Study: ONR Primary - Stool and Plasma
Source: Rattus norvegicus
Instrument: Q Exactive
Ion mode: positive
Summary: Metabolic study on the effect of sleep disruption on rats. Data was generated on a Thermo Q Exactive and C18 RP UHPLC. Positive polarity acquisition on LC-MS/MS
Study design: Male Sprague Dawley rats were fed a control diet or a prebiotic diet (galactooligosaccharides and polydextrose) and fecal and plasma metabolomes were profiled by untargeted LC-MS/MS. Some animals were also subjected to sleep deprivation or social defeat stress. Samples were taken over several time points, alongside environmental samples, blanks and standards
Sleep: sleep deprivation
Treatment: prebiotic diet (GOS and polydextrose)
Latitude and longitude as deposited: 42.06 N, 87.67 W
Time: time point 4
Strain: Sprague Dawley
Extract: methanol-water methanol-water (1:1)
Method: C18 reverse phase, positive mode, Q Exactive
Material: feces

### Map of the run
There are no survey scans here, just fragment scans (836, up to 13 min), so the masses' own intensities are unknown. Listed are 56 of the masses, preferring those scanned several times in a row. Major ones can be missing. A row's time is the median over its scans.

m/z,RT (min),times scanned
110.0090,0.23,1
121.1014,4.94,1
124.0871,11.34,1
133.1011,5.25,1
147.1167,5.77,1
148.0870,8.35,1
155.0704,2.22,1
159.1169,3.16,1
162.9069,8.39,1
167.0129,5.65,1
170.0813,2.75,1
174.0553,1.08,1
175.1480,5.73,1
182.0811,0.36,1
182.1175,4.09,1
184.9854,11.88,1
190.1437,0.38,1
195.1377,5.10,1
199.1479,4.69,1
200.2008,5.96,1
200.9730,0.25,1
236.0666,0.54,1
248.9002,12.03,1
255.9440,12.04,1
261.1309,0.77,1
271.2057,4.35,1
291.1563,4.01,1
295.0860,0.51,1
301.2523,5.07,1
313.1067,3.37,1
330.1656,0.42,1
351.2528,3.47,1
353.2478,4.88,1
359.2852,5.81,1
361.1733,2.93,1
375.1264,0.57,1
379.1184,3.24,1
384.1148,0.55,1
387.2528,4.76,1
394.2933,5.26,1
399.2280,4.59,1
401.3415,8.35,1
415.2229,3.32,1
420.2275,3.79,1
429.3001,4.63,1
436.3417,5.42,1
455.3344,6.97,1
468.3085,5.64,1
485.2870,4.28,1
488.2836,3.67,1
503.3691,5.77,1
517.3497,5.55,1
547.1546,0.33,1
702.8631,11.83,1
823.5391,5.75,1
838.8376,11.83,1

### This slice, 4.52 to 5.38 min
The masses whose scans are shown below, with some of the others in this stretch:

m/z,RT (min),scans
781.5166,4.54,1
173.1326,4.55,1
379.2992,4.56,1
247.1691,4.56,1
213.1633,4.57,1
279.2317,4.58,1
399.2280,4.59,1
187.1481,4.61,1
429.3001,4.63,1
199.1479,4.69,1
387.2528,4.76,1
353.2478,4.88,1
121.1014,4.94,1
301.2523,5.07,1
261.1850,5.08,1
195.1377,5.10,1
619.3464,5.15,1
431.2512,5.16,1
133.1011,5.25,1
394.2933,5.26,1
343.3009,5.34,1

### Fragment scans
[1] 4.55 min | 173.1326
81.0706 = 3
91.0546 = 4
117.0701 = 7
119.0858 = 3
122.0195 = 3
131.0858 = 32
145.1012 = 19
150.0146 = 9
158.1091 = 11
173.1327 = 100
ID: Assigned product ions: 145.1012 C11H13+, 131.0858 C10H11+, 119.0858 C9H11+, 117.0701 C9H9+, 91.0546 C7H7+, 81.0706 C6H9+. Ion formula C13H17+; adduct and structure open. (p = 1.00).
Structure candidates, most likely first: 4,6,7-trimethyl-1,2,3,4-tetrahydronaphthalen-1-ol, Cc1cc2c(cc1C)C(O)CCC2C as [M+H-H2O]+, p=0.05; 2,2,4,7-tetramethyl-1,3-dihydroinden-1-ol, Cc1ccc(C)c2c1CC(C)(C)C2O as [M+H-H2O]+, p=0.04; 1,1,6-Trimethyl-1,2-dihydronaphthalene, Cc1ccc2c(c1)C=CCC2(C)C as [M+H]+, p=0.03; not listed, p=0.88

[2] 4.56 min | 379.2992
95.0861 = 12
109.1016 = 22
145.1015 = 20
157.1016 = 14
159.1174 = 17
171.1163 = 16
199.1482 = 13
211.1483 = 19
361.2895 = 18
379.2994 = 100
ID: Assigned product ions: 145.1015 C11H13+, 109.1016 C8H13+. Ion formula C27H39O+; adduct and structure open. (p = 1.00)

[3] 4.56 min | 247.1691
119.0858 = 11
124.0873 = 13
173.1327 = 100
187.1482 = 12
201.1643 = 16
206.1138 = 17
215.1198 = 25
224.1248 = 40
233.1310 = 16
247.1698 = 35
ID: Fragments: 201.1643 C15H21+, 187.1482 C14H19+, 173.1327 C13H17+, 119.0858 C9H11+. Ion formula C16H23O2+; adduct and structure open. (p = 0.98)

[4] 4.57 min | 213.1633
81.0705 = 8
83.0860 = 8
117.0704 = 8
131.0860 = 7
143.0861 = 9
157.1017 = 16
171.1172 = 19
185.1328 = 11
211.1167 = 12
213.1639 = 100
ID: Assigned ions: 185.1328 C14H17+, 171.1172 C13H15+, 157.1017 C12H13+, 143.0861 C11H11+, 117.0704 C9H9+, 83.0860 C6H11+. Ion formula C16H21+; adduct and structure open. (p = 1.00)

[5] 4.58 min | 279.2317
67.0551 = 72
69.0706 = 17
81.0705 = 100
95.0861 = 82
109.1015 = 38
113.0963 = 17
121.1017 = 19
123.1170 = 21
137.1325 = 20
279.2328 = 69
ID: Assigned ions: 95.0861 C7H11+, 81.0705 C6H9+. Ion formula C18H31O2+; adduct and structure open. (p = 1.00) Class: Fatty Acyls.

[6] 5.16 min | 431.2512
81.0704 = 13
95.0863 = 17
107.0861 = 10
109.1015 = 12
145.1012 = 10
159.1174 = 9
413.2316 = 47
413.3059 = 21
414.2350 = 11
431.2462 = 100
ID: By mass alone: 159.1174 C12H15+, 145.1012 C11H13+, 109.1015 C8H13+, 107.0861 C8H11+, 81.0704 C6H9+.

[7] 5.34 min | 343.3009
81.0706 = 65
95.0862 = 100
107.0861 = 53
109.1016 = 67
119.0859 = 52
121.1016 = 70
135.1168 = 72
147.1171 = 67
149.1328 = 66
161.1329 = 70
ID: By mass alone: 161.1329 C12H17+, 135.1168 C10H15+, 121.1016 C9H13+, 109.1016 C8H13+, 95.0862 C7H11+.

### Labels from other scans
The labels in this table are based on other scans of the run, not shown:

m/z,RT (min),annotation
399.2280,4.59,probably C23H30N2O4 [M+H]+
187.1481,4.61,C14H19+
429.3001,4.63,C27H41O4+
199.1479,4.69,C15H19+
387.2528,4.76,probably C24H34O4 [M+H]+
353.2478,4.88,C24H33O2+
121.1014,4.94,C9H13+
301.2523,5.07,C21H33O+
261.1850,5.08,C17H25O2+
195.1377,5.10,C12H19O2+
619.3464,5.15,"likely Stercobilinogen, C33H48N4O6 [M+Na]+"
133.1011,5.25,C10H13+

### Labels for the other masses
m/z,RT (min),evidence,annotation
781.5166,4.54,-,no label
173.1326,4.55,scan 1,C13H17+
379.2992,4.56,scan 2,C27H39O+
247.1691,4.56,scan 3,C16H23O2+
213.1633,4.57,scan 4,C16H21+
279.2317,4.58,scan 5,C18H31O2+
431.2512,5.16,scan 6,no label
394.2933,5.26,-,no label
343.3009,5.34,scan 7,no label